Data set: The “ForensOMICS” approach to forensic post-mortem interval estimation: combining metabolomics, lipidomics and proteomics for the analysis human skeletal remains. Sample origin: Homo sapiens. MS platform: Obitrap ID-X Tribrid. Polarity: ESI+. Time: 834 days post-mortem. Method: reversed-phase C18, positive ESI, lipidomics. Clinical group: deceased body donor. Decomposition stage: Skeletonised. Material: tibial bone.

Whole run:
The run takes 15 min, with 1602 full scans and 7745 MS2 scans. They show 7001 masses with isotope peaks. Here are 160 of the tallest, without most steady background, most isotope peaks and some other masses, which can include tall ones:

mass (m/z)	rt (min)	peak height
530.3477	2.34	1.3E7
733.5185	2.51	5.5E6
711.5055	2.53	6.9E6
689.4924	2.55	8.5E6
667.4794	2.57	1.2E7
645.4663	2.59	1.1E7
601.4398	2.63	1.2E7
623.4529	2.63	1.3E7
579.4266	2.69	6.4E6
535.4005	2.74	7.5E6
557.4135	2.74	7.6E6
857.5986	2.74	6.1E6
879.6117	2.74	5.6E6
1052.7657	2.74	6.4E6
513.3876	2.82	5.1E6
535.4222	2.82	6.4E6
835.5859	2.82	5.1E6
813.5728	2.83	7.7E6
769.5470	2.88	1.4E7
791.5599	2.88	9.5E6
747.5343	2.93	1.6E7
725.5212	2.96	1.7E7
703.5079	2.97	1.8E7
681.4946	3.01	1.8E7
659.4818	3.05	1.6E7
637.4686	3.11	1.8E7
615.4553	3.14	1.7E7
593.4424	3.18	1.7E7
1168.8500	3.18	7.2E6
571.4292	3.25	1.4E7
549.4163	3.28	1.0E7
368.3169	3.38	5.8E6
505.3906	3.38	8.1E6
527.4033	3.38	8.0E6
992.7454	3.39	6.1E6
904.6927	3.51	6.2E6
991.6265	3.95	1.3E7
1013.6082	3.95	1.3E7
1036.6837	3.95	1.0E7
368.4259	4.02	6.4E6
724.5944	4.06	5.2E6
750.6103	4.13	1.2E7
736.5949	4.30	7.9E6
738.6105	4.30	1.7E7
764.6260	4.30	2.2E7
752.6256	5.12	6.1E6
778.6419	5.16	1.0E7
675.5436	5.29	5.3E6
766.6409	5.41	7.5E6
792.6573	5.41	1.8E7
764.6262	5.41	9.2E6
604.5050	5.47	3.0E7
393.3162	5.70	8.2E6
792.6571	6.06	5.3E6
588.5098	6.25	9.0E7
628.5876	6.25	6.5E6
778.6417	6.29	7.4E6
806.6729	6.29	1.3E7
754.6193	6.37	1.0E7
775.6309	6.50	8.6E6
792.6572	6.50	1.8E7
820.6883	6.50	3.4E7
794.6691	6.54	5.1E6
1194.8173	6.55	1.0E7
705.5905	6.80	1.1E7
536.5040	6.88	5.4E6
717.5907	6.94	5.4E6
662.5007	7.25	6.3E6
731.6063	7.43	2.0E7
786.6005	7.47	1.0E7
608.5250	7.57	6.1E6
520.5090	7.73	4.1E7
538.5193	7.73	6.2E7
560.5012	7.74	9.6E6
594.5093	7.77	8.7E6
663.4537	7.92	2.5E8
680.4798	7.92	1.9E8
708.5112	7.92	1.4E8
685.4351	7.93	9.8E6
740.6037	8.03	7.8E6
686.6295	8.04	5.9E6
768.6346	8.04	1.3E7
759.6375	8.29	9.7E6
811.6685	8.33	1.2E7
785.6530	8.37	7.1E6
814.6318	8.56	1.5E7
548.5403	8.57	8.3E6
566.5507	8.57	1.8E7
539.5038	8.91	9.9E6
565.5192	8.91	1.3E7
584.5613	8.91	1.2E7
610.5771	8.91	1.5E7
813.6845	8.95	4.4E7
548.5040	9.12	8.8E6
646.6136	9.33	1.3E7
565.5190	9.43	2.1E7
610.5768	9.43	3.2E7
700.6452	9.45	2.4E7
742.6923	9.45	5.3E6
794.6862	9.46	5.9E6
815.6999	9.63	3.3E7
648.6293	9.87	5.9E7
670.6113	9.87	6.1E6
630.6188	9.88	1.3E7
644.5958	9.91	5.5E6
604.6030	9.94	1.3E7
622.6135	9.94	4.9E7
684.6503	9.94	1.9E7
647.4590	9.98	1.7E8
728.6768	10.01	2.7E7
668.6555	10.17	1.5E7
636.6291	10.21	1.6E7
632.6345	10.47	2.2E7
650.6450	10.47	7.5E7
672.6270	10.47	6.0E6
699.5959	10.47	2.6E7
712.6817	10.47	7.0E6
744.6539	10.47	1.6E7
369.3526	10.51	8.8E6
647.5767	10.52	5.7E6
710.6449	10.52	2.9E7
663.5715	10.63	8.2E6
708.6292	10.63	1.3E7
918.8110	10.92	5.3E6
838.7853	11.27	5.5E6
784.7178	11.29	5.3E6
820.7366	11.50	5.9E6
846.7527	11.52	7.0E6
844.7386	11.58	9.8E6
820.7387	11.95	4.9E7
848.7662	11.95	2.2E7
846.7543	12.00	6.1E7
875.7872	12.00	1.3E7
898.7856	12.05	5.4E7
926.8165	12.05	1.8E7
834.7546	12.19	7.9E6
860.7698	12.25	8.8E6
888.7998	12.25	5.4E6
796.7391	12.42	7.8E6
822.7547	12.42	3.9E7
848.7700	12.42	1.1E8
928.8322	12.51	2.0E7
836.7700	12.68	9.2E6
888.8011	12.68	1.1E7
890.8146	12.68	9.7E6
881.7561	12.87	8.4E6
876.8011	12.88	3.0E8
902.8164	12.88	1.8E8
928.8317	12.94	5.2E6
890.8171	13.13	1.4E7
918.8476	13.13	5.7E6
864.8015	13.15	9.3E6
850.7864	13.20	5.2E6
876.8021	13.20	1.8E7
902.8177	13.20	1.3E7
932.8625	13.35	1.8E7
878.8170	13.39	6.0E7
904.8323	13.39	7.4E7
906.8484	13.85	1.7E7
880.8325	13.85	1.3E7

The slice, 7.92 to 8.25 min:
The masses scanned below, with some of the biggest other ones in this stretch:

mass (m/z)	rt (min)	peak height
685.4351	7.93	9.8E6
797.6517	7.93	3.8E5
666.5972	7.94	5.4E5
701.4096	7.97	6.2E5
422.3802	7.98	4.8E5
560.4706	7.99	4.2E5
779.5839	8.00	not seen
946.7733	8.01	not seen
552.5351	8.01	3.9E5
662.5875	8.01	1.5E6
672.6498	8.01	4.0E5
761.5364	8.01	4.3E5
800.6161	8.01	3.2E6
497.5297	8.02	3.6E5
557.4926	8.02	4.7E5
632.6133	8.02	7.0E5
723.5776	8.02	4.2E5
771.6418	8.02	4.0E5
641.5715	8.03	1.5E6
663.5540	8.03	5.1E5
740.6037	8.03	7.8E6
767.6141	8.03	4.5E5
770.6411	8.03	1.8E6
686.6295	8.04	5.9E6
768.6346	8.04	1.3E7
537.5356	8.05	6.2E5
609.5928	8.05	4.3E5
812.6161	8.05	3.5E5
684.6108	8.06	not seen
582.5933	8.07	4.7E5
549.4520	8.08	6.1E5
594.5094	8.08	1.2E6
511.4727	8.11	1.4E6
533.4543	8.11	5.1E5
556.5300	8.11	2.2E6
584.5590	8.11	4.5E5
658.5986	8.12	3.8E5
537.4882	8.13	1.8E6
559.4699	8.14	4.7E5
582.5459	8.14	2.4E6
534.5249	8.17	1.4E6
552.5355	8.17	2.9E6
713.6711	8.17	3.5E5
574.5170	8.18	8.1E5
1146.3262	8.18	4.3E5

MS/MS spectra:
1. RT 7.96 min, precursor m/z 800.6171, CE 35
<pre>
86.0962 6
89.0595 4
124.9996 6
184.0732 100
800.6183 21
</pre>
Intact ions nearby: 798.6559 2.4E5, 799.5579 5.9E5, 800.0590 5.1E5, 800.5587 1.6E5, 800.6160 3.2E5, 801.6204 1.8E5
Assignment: C45H87NO8P+; most likely C45H86NO8P as [M+H]+. No structure assigned. (p = 0.96). Likely class: Glycerophospholipids.
Peaks: 86.0962 = C5H12N+; 124.9996 = C2H6O4P+; 184.0732 = C5H15NO4P+; 800.6183 = C45H87NO8P+ precursor

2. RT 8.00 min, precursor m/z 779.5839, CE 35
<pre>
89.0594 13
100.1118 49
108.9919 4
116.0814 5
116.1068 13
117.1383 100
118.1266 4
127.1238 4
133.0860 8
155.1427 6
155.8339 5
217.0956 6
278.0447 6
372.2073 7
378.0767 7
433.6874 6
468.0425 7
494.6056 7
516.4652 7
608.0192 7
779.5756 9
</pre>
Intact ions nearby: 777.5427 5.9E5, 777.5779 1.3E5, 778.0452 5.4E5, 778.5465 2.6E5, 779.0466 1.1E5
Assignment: Small ions: 155.1427 C10H19O+, 117.1383 C6H17N2+, 116.1068 C6H14NO+, 116.0814 C4H10N3O+, 100.1118 C6H14N+, 89.0594 C4H9O2+. No confident formula. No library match.

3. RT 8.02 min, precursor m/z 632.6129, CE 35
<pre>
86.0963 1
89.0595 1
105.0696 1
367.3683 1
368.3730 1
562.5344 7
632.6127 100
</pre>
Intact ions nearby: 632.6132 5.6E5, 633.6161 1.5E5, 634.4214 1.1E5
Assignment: Small ions: 105.0696 C8H9+, 89.0595 C4H9O2+, 86.0963 C5H12N+. Formula candidates: C45H78N+ 0.44. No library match.

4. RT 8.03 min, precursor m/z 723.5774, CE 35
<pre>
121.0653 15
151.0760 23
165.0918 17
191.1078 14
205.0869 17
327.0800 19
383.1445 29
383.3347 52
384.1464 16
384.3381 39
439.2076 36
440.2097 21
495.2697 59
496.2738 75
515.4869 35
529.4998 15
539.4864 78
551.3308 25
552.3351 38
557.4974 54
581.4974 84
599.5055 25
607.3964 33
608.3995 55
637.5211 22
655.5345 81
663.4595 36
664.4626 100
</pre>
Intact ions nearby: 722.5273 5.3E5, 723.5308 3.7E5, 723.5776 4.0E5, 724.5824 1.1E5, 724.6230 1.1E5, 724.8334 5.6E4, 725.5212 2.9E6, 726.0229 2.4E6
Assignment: Small ions: 121.0653 C8H9O+. No confident formula. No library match. The spectrum may be mixed.

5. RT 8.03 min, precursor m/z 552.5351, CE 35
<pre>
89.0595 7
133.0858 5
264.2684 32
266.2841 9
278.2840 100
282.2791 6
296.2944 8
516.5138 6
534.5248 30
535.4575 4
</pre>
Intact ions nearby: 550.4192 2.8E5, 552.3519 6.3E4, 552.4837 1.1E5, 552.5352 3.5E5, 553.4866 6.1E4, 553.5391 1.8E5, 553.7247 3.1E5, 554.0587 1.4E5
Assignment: Level 3: Cer 35:1;O2 | C35H69NO3 | [M+H]+.
Peaks: 264.2684 = C18H34N+; 266.2841 = C18H36N+; 278.2840 = C19H36N+; 282.2791 = C18H36NO+; 296.2944 = C19H38NO+; 516.5138 = C35H66NO+; 534.5248 = C35H68NO2+

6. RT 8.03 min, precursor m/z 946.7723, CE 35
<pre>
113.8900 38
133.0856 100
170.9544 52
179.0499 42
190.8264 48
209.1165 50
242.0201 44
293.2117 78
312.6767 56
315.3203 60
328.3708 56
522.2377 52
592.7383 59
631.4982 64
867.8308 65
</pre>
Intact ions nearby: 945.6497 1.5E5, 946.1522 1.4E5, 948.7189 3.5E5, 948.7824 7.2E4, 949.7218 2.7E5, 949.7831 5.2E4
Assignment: Tentative composition C57H104NO9+. A better scan would help confirm this.

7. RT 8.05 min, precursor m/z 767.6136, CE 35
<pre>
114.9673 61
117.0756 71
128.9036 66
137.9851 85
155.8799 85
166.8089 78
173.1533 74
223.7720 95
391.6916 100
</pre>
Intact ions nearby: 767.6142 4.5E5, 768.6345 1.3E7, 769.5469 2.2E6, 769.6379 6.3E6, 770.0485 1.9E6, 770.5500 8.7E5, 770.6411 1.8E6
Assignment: Tentative composition C44H83N2O8+. Another ion of the same compound would help confirm this.

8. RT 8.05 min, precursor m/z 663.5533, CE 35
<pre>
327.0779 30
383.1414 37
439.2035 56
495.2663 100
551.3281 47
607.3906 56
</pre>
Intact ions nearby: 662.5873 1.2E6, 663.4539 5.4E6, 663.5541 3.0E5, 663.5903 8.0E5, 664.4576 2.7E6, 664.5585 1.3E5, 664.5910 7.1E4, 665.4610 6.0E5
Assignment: Tentative composition C39H76NaO6+. Another ion of the same compound would help confirm this. Some main peaks are unassigned, so the spectrum may be mixed. The spectrum may be mixed.

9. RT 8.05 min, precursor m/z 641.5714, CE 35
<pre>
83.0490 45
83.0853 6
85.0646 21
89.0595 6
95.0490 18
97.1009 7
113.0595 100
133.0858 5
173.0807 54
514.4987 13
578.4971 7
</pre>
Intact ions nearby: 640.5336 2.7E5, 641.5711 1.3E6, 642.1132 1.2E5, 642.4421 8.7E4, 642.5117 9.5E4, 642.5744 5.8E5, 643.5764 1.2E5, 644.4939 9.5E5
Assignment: Tentative composition C39H77O6+. (p = 0.61).
Peaks: 83.0490 = C5H7O+; 83.0853 = C6H11+; 85.0646 = C5H9O+; 95.0490 = C6H7O+; 97.1009 = C7H13+; 113.0595 = C6H9O2+; 173.0807 = C8H13O4+

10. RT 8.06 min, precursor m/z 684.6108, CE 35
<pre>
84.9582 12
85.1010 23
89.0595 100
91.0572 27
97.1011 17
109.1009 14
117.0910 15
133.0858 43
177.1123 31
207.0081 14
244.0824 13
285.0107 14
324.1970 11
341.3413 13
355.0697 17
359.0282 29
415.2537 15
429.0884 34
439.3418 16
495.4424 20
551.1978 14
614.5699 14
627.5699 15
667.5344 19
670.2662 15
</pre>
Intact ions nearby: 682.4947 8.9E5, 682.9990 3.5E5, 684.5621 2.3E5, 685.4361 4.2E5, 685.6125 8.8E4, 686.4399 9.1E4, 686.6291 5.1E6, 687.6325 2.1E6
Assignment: Tentative composition C41H82NO6+. A better scan would help confirm this.

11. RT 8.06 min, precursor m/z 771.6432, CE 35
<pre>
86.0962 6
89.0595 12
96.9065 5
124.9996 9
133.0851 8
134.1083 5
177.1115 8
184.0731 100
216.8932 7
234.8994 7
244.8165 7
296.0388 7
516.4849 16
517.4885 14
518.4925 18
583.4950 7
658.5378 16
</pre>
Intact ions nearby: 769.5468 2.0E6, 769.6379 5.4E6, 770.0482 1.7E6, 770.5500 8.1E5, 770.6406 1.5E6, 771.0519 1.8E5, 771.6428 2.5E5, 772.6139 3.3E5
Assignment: Small ions: 89.0595 C4H9O2+, 86.0962 C5H12N+. No confident formula. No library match.

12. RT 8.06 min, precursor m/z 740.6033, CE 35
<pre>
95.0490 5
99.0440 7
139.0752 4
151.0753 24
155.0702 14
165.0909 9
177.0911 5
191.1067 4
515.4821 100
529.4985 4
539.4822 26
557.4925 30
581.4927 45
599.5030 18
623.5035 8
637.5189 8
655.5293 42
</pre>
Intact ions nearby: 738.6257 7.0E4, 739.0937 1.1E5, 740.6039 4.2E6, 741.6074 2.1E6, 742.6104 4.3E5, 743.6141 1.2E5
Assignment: Small ions: 155.0702 C8H11O3+, 99.0440 C5H7O2+. No confident formula. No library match.

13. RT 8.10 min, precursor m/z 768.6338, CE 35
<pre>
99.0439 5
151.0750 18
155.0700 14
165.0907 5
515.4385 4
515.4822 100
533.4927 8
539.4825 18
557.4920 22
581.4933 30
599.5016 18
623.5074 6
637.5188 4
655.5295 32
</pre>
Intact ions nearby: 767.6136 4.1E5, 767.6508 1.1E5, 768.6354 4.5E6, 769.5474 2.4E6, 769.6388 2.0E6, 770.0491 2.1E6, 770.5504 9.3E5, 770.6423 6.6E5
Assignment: Tentative composition C45H86NO8+.
Peaks: 99.0439 = C5H7O2+; 151.0750 = C9H11O2+; 155.0700 = C8H11O3+; 165.0907 = C10H13O2+; 515.4822 = C35H63O2+; 533.4927 = C35H65O3+; 637.5188 = C42H69O4+; 655.5295 = C42H71O5+

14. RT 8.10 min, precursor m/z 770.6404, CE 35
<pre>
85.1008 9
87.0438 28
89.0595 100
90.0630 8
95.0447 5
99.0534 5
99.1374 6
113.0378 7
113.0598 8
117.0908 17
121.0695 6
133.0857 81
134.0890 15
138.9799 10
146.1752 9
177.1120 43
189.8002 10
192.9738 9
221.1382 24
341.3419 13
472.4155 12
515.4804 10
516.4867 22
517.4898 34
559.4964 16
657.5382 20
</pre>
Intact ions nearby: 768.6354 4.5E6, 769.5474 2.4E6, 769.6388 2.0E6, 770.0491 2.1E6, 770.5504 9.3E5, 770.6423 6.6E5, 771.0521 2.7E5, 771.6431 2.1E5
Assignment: Tentative composition C45H86NO8+. The spectrum may be mixed.

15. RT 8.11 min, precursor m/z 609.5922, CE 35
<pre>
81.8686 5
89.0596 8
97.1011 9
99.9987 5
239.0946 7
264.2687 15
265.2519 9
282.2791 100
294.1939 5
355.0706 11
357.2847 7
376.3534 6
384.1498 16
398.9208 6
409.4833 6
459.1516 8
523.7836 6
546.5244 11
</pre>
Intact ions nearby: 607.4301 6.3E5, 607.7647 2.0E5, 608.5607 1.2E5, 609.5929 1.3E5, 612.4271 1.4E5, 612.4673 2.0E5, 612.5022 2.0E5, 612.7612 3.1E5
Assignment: Formula candidates: C38H77N2O3+ 0.51. If right, neutral C38H76N2O3, [M+H]+. If C38H77N2O3+: assigned ions: 546.5244 C36H68NO2+, 282.2791 C18H36NO+, 265.2519 C18H33O+, 264.2687 C18H34N+, 97.1011 C7H13+. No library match.

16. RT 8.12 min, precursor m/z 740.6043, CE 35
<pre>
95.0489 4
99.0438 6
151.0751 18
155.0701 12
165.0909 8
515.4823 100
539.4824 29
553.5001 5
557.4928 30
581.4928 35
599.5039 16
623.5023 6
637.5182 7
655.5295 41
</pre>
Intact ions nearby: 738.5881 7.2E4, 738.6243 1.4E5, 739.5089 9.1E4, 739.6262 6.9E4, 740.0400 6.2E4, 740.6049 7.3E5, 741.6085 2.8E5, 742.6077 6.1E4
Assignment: Tentative composition C43H82NO8+.
Peaks: 95.0489 = C6H7O+; 99.0438 = C5H7O2+; 151.0751 = C9H11O2+; 155.0701 = C8H11O3+; 165.0909 = C10H13O2+; 515.4823 = C35H63O2+; 623.5023 = C41H67O4+; 637.5182 = C42H69O4+; 655.5295 = C42H71O5+

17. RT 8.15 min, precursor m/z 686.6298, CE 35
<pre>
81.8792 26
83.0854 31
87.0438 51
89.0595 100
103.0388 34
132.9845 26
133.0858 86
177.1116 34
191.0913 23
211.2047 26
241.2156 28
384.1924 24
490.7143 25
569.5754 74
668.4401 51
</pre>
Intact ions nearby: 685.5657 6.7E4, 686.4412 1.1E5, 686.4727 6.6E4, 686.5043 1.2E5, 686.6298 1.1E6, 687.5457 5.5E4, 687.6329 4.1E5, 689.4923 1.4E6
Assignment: Small ions: 103.0388 C4H7O3+, 89.0595 C4H9O2+, 87.0438 C4H7O2+, 83.0854 C6H11+. No confident formula. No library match.

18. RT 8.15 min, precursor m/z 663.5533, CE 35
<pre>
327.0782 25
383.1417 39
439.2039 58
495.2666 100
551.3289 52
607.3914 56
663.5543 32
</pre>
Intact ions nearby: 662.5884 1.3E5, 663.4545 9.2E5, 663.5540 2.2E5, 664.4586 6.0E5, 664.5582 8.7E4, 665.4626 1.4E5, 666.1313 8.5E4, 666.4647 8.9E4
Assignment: Tentative composition C39H76NaO6+. Another ion of the same compound would help confirm this. Some main peaks are unassigned, so the spectrum may be mixed. The spectrum may be mixed.

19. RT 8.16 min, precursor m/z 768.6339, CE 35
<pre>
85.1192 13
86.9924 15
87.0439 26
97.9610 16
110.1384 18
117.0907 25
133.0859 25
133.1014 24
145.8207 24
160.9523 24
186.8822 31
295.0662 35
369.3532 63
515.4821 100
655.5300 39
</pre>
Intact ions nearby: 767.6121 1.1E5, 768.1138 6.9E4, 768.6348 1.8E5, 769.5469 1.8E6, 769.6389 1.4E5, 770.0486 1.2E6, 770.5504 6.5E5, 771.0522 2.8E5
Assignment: Tentative composition C45H86NO8+.
Peaks: 87.0439 = C4H7O2+; 117.0907 = C6H13O2+; 515.4821 = C35H63O2+; 655.5300 = C42H71O5+

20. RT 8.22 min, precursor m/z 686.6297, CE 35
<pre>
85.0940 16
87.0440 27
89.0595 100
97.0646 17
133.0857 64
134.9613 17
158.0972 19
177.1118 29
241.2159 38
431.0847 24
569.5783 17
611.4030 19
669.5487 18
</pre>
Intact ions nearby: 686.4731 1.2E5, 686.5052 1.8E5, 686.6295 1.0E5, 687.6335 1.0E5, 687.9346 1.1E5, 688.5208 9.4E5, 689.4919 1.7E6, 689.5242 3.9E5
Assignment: Small ions: 97.0646 C6H9O+, 89.0595 C4H9O2+, 87.0440 C4H7O2+. No confident formula. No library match. The spectrum may be mixed.

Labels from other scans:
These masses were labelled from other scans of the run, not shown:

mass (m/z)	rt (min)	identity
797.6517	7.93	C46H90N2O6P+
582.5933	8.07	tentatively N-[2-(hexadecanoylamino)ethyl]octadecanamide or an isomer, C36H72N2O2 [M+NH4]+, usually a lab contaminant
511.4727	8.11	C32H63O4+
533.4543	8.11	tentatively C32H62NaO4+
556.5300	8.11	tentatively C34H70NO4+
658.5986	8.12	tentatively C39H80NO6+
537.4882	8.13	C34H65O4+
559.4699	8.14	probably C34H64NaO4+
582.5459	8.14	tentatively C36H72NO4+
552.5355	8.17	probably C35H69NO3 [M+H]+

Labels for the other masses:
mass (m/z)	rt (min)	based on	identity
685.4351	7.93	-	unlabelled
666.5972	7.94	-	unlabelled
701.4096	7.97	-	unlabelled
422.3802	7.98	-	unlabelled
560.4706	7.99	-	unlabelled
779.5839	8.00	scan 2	unlabelled
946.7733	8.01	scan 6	tentatively C57H104NO9+ (not in the survey scan, so doubtful)
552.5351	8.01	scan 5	Cer 35:1;O2, C35H69NO3 [M+H]+
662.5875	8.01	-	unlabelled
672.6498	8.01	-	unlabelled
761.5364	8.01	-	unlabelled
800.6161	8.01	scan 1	probably C45H86NO8P [M+H]+
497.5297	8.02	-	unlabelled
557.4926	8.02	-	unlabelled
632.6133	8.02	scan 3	unlabelled
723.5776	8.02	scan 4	unlabelled
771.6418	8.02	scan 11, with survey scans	probably an isotope peak of 768.6346
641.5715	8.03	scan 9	tentatively C39H77O6+
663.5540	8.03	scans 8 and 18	tentatively C39H76NaO6+ (the spectrum may be mixed)
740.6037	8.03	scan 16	tentatively C43H82NO8+
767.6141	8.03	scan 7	tentatively C44H83N2O8+
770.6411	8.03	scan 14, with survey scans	probably an isotope peak of 768.6346
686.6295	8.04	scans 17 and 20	unlabelled
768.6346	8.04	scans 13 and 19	tentatively C45H86NO8+
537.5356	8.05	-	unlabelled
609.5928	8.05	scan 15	unlabelled
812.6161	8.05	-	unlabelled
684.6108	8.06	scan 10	tentatively C41H82NO6+ (not in the survey scan, so doubtful)
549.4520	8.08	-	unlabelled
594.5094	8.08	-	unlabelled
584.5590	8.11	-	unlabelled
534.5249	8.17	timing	probably [M+H-H2O]+ of the molecule that gives 552.5355 (C35H69NO3)
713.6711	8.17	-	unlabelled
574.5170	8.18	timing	probably [M+Na]+ of the molecule that gives 552.5355 (C35H69NO3)
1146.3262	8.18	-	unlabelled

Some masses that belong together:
- At 8.17 min, 3 masses probably come from one molecule, C35H69NO3: 552.5355 [M+H]+, 574.5170 [M+Na]+ and 534.5249 [M+H-H2O]+.